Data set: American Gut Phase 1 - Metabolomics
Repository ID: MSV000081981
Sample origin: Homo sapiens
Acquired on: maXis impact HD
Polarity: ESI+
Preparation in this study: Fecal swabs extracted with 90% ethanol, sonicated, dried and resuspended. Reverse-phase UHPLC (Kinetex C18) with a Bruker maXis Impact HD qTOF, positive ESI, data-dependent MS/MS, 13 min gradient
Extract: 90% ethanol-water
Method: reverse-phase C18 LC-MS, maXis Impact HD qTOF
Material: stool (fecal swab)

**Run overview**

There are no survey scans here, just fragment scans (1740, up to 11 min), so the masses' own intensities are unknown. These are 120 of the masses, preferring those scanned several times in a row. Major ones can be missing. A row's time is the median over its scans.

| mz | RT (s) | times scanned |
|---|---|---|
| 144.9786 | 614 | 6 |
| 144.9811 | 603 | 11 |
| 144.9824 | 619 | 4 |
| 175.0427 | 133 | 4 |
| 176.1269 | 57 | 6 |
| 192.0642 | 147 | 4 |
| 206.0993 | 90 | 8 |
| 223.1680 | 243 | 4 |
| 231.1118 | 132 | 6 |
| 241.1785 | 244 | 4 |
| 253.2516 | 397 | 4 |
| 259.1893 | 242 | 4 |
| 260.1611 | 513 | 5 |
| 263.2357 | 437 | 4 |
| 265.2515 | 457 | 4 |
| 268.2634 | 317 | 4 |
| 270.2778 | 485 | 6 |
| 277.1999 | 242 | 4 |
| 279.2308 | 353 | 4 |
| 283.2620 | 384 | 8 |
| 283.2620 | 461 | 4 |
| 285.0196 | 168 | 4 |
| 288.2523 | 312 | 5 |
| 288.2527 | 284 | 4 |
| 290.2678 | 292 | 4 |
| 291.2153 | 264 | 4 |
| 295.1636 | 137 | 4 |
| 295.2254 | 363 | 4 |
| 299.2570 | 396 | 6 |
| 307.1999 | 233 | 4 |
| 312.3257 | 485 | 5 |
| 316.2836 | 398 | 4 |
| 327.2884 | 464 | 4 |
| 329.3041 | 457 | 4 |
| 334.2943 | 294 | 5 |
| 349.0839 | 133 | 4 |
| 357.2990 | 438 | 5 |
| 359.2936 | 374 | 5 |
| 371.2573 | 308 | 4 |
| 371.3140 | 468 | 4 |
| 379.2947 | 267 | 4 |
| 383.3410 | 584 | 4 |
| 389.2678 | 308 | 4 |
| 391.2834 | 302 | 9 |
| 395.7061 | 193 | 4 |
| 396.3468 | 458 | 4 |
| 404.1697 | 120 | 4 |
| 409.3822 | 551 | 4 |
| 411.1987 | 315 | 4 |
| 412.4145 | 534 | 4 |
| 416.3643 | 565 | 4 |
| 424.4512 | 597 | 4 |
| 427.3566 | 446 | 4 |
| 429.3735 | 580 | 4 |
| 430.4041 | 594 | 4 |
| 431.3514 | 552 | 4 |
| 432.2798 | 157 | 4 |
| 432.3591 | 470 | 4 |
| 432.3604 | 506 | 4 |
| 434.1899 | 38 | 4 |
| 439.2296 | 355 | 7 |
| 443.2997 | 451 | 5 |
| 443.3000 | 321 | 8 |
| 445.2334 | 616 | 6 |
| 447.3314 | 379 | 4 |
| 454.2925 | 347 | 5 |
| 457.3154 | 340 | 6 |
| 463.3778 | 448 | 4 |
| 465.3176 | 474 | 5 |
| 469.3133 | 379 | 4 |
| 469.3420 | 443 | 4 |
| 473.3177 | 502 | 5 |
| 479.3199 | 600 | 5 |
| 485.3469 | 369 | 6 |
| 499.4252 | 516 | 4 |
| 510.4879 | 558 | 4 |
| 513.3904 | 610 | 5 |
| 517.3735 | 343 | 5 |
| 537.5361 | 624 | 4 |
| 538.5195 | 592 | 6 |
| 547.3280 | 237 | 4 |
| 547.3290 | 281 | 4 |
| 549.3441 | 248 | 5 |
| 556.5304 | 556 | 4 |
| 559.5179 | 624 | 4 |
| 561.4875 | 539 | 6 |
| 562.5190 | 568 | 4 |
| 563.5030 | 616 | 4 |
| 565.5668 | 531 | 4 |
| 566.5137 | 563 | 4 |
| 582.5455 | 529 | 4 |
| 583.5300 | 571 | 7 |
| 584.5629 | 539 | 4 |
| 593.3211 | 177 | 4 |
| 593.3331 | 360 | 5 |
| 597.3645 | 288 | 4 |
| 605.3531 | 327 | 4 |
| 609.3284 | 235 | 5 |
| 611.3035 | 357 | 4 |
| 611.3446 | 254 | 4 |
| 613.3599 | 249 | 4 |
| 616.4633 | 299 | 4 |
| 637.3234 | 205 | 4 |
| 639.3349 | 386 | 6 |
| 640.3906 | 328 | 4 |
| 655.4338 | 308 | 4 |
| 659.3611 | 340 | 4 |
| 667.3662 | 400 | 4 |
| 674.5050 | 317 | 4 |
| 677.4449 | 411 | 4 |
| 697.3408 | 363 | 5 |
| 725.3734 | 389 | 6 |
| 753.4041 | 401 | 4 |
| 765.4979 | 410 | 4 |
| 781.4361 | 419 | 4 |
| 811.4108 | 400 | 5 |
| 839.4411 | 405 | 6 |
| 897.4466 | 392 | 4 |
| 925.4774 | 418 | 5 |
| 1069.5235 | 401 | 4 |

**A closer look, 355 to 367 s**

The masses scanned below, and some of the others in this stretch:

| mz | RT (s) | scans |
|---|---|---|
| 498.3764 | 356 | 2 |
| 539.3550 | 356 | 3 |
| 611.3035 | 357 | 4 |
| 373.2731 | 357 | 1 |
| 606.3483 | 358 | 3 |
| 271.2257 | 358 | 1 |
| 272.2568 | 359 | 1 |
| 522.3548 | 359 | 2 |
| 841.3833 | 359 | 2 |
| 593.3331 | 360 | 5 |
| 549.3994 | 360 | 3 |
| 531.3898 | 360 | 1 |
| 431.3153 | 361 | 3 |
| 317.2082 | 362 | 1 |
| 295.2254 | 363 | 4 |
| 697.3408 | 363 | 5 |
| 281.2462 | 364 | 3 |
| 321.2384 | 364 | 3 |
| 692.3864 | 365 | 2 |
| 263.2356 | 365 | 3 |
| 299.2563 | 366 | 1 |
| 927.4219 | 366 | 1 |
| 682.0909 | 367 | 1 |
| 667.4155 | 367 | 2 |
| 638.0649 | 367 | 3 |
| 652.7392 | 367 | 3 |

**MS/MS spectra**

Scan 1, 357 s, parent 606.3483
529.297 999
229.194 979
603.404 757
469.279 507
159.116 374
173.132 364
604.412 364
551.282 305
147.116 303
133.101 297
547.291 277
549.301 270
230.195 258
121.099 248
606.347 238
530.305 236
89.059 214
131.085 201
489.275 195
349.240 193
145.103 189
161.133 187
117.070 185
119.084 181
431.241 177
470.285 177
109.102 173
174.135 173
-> Tentative composition C29H52NO12+. A better scan would help confirm this. Estimated probability 0.77.
Assigned peaks: 89.059 = C4H9O2+; 117.070 = C9H9+; 119.084 = C9H11+; 131.085 = C10H11+; 133.101 = C10H13+; 147.116 = C11H15+; 159.116 = C12H15+; 173.132 = C13H17+; 229.194 = C17H25+; 529.297 = C27H45O10+ (loss of C2H7NO2); 606.347 = C29H52NO12+ precursor

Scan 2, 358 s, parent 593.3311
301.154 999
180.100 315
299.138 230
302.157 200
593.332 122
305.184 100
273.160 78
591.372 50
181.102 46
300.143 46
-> C33H45N4O6+; most likely C33H44N4O6 as [M+H]+. No structure assigned. Estimated probability 0.95. Class: Tetrapyrroles and derivatives.
Assigned peaks: 180.100 = C10H14NO2+; 273.160 = C21H21+; 299.138 = C17H19N2O3+; 305.184 = C17H25N2O3+; 593.332 = C33H45N4O6+ precursor

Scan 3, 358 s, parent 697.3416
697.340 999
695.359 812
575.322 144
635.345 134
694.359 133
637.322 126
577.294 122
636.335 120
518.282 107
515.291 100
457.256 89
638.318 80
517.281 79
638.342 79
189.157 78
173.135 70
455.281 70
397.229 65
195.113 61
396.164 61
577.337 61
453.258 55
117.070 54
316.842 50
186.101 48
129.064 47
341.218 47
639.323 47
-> Tentative composition C33H54NaO14+. A better scan would help confirm this.

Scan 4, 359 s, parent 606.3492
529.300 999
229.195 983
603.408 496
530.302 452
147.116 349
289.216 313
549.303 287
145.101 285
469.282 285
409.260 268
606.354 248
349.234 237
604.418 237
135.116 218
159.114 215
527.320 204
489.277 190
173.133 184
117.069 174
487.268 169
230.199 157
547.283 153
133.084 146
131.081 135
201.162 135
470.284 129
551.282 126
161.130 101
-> Tentative composition C29H52NO12+. A better scan would help confirm this. Estimated probability 0.74.
Assigned peaks: 117.069 = C9H9+; 133.084 = C6H13O3+; 135.116 = C10H15+; 145.101 = C11H13+; 147.116 = C11H15+; 161.130 = C12H17+; 201.162 = C15H21+; 229.195 = C17H25+; 289.216 = C19H29O2+; 349.234 = C21H33O4+; 489.277 = C28H41O7+; 527.320 = C28H47O9+ (loss of CH5NO3); 529.300 = C27H45O10+ (loss of C2H7NO2)

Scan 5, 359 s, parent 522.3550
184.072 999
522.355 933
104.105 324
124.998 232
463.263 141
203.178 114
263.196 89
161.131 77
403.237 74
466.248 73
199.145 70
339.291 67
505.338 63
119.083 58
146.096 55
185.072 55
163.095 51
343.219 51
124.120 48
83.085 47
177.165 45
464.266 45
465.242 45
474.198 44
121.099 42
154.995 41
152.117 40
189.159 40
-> LPC 18:1, C26H52NO7P, [M+H]+; lysophosphatidylcholine by its class-specific fragments.
Assigned peaks: 83.085 = C6H11+; 104.105 = C5H14NO+; 119.083 = C9H11+; 124.998 = C2H6O4P+; 146.096 = C10H12N+; 161.131 = C12H17+; 163.095 = C7H15O4+; 184.072 = C5H15NO4P+; 203.178 = C15H23+; 522.355 = C26H53NO7P+ precursor

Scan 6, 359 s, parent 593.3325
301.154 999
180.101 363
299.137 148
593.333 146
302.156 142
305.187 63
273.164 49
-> C33H45N4O6+; most likely C33H44N4O6 as [M+H]+. No structure assigned. Estimated probability 0.92. Class: Tetrapyrroles and derivatives. A better scan would help confirm this.
Assigned peaks: 180.101 = C10H14NO2+; 299.137 = C17H19N2O3+; 301.154 = C17H21N2O3+; 305.187 = C22H25O+; 593.333 = C33H45N4O6+ precursor

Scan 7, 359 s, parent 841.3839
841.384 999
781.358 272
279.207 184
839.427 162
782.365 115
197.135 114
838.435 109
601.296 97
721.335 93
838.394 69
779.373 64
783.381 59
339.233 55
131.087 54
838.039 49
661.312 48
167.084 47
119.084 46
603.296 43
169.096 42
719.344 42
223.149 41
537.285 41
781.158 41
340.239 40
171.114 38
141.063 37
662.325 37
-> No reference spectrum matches. No confident formula. Neutral losses: C2H4O2 to 781.358.

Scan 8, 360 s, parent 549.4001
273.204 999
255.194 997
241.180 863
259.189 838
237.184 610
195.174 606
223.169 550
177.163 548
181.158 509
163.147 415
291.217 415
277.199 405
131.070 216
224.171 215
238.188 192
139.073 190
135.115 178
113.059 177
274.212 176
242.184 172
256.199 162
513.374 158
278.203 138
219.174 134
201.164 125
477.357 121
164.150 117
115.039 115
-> Tentative composition C30H53N4O5+. Another ion of the same compound would help confirm this. Estimated probability 0.52.
Assigned peaks: 113.059 = C6H9O2+; 115.039 = C5H7O3+; 131.070 = C6H11O3+; 135.115 = C10H15+; 163.147 = C12H19+; 177.163 = C13H21+; 181.158 = C12H21O+; 195.174 = C13H23O+; 201.164 = C15H21+; 219.174 = C15H23O+; 223.169 = C14H23O2+; 237.184 = C15H25O2+; 255.194 = C15H27O3+; 513.374 = C30H49N4O3+ (loss of 2 H2O)

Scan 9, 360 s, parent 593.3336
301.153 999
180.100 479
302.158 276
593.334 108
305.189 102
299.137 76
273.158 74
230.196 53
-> C33H45N4O6+; most likely C33H44N4O6 as [M+H]+. No structure assigned. Estimated probability 0.92. Class: Tetrapyrroles and derivatives. A better scan would help confirm this.
Assigned peaks: 180.100 = C10H14NO2+; 273.158 = C16H21N2O2+; 299.137 = C17H19N2O3+; 301.153 = C17H21N2O3+; 305.189 = C22H25O+; 593.334 = C33H45N4O6+ precursor

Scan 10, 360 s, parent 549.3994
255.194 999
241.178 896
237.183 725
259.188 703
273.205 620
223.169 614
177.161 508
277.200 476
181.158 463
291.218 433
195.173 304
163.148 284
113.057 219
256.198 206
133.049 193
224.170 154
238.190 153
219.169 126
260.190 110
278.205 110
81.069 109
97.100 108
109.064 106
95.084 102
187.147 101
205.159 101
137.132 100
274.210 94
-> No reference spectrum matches. No confident formula. By mass alone: 163.148 C12H19+, 137.132 C10H17+, 97.100 C7H13+, 81.069 C6H9+.

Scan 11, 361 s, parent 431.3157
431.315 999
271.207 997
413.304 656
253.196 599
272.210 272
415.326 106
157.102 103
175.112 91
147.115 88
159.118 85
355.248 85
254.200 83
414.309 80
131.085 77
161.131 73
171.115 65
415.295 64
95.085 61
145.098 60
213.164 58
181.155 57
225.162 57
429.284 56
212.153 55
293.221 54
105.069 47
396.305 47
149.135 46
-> C27H43O4+; most likely C27H42O4 as [M+H]+. No structure assigned.

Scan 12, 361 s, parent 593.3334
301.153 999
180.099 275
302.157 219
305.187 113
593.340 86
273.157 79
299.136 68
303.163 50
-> Composition C33H45N4O6+; not identified further. Estimated probability 0.97. Class: Tetrapyrroles and derivatives. A better scan would help confirm this.
Assigned peaks: 273.157 = C16H21N2O2+; 299.136 = C17H19N2O3+; 301.153 = C17H21N2O3+; 305.187 = C22H25O+

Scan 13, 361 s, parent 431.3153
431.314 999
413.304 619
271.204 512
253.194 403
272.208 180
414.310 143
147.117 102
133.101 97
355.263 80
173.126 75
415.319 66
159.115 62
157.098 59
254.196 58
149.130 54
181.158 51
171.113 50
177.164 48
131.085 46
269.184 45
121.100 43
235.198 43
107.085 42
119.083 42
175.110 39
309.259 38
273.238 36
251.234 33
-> C27H43O4+; most likely C27H42O4 as [M+H]+. No structure assigned. Estimated probability 0.94. Class: Steroids and steroid derivatives.
Assigned peaks: 107.085 = C8H11+; 119.083 = C9H11+; 121.100 = C9H13+; 131.085 = C10H11+; 133.101 = C10H13+; 147.117 = C11H15+; 159.115 = C12H15+; 175.110 = C12H15O+; 181.158 = C12H21O+; 251.234 = C17H31O+; 253.194 = C19H25+; 271.204 = C19H27O+; 355.263 = C24H35O2+ (loss of C3H8O2); 413.304 = C27H41O3+ (loss of H2O); 431.314 = C27H43O4+ precursor

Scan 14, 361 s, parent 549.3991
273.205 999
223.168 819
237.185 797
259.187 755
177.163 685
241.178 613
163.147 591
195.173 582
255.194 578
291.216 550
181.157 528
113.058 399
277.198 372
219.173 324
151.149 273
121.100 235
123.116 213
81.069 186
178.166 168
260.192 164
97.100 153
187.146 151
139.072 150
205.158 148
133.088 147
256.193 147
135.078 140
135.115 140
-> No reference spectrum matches. No confident formula. By mass alone: 163.147 C12H19+, 123.116 C9H15+, 121.100 C9H13+, 97.100 C7H13+, 81.069 C6H9+.

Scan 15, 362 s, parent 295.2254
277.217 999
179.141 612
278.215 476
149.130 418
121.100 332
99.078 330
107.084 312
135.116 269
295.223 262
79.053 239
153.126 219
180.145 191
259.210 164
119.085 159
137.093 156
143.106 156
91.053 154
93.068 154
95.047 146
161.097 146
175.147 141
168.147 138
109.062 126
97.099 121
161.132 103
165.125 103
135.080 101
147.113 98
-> C18H31O3+; most likely C18H30O3 as [M+H]+. No structure assigned. Estimated probability 0.89.
Assigned peaks: 79.053 = C6H7+; 91.053 = C7H7+; 93.068 = C7H9+; 107.084 = C8H11+; 119.085 = C9H11+; 121.100 = C9H13+; 135.080 = C9H11O+; 135.116 = C10H15+; 143.106 = C8H15O2+; 149.130 = C11H17+; 153.126 = C10H17O+; 161.132 = C12H17+; 165.125 = C11H17O+; 175.147 = C13H19+; 179.141 = C12H19O+; 295.223 = C18H31O3+ precursor

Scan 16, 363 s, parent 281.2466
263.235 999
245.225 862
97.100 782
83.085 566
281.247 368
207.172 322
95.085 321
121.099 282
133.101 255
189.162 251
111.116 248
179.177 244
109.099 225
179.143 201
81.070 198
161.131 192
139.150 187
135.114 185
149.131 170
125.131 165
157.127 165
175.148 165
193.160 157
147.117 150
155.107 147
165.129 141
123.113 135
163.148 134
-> C18H33O2+; most likely C18H32O2 as [M+H]+. No structure assigned. Estimated probability 0.83. Class: Fatty Acyls.
Assigned peaks: 81.070 = C6H9+; 83.085 = C6H11+; 95.085 = C7H11+; 97.100 = C7H13+; 109.099 = C8H13+; 111.116 = C8H15+; 121.099 = C9H13+; 125.131 = C9H17+; 133.101 = C10H13+; 149.131 = C11H17+; 179.177 = C13H23+; 207.172 = C14H23O+ (loss of C4H10O); 245.225 = C18H29+ (loss of 2 H2O); 263.235 = C18H31O+ (loss of H2O); 281.247 = C18H33O2+ precursor

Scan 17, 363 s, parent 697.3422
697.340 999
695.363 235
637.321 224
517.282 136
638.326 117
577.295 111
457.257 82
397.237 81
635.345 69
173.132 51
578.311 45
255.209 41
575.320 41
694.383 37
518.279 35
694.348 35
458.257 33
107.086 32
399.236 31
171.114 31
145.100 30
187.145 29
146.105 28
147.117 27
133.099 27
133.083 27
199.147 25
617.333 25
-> Tentative composition C33H54NaO14+. A better scan would help confirm this. Estimated probability 0.75.
Assigned peaks: 107.086 = C8H11+; 133.099 = C10H13+; 145.100 = C11H13+; 173.132 = C13H17+; 199.147 = C15H19+; 255.209 = C19H27+; 397.237 = C18H37O9+; 399.236 = C21H35O7+; 457.257 = C20H41O11+; 517.282 = C22H45O13+; 637.321 = C33H49O12+; 697.340 = C33H54NaO14+ precursor

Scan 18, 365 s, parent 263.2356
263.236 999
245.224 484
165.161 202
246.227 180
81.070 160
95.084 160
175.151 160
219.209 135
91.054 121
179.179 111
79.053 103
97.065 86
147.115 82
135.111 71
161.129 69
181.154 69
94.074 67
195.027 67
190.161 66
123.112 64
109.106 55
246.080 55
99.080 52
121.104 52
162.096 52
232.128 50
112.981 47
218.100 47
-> Elutes with scan 16, and the two masses fit one molecule, C18H32O2, as [M+H]+ there and [M+H-H2O]+ here. The ion is then C18H31O+.
Assigned peaks: 79.053 = C6H7+; 81.070 = C6H9+; 91.054 = C7H7+; 95.084 = C7H11+; 97.065 = C6H9O+; 99.080 = C6H11O+; 147.115 = C11H15+; 165.161 = C12H21+ (loss of C6H10O); 179.179 = C13H23+ (loss of C5H8O); 219.209 = C16H27+ (loss of C2H4O); 245.224 = C18H29+ (loss of H2O); 263.236 = C18H31O+ precursor

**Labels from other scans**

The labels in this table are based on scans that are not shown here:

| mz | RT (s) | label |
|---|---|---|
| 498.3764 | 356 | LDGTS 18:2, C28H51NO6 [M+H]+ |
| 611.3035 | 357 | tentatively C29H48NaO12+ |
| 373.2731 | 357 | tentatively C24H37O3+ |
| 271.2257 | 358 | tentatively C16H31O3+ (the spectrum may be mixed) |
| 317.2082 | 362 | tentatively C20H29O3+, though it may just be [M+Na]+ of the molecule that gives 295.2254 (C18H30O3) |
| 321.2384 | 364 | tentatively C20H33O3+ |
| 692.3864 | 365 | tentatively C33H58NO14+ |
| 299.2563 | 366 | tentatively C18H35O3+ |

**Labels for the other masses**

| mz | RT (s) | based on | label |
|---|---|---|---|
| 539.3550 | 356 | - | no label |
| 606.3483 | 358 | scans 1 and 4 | tentatively C29H52NO12+ |
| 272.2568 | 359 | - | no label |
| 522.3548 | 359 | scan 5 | LPC 18:1, C26H52NO7P [M+H]+ |
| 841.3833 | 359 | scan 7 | no label |
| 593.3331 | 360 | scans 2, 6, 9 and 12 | probably C33H44N4O6 [M+H]+ |
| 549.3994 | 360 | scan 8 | tentatively C30H53N4O5+ |
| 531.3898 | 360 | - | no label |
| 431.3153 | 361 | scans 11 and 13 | probably C27H42O4 [M+H]+ |
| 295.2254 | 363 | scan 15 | probably C18H30O3 [M+H]+ |
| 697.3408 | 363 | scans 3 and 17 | tentatively C33H54NaO14+ |
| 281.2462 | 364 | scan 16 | probably C18H32O2 [M+H]+ |
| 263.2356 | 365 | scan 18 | C18H31O+ |
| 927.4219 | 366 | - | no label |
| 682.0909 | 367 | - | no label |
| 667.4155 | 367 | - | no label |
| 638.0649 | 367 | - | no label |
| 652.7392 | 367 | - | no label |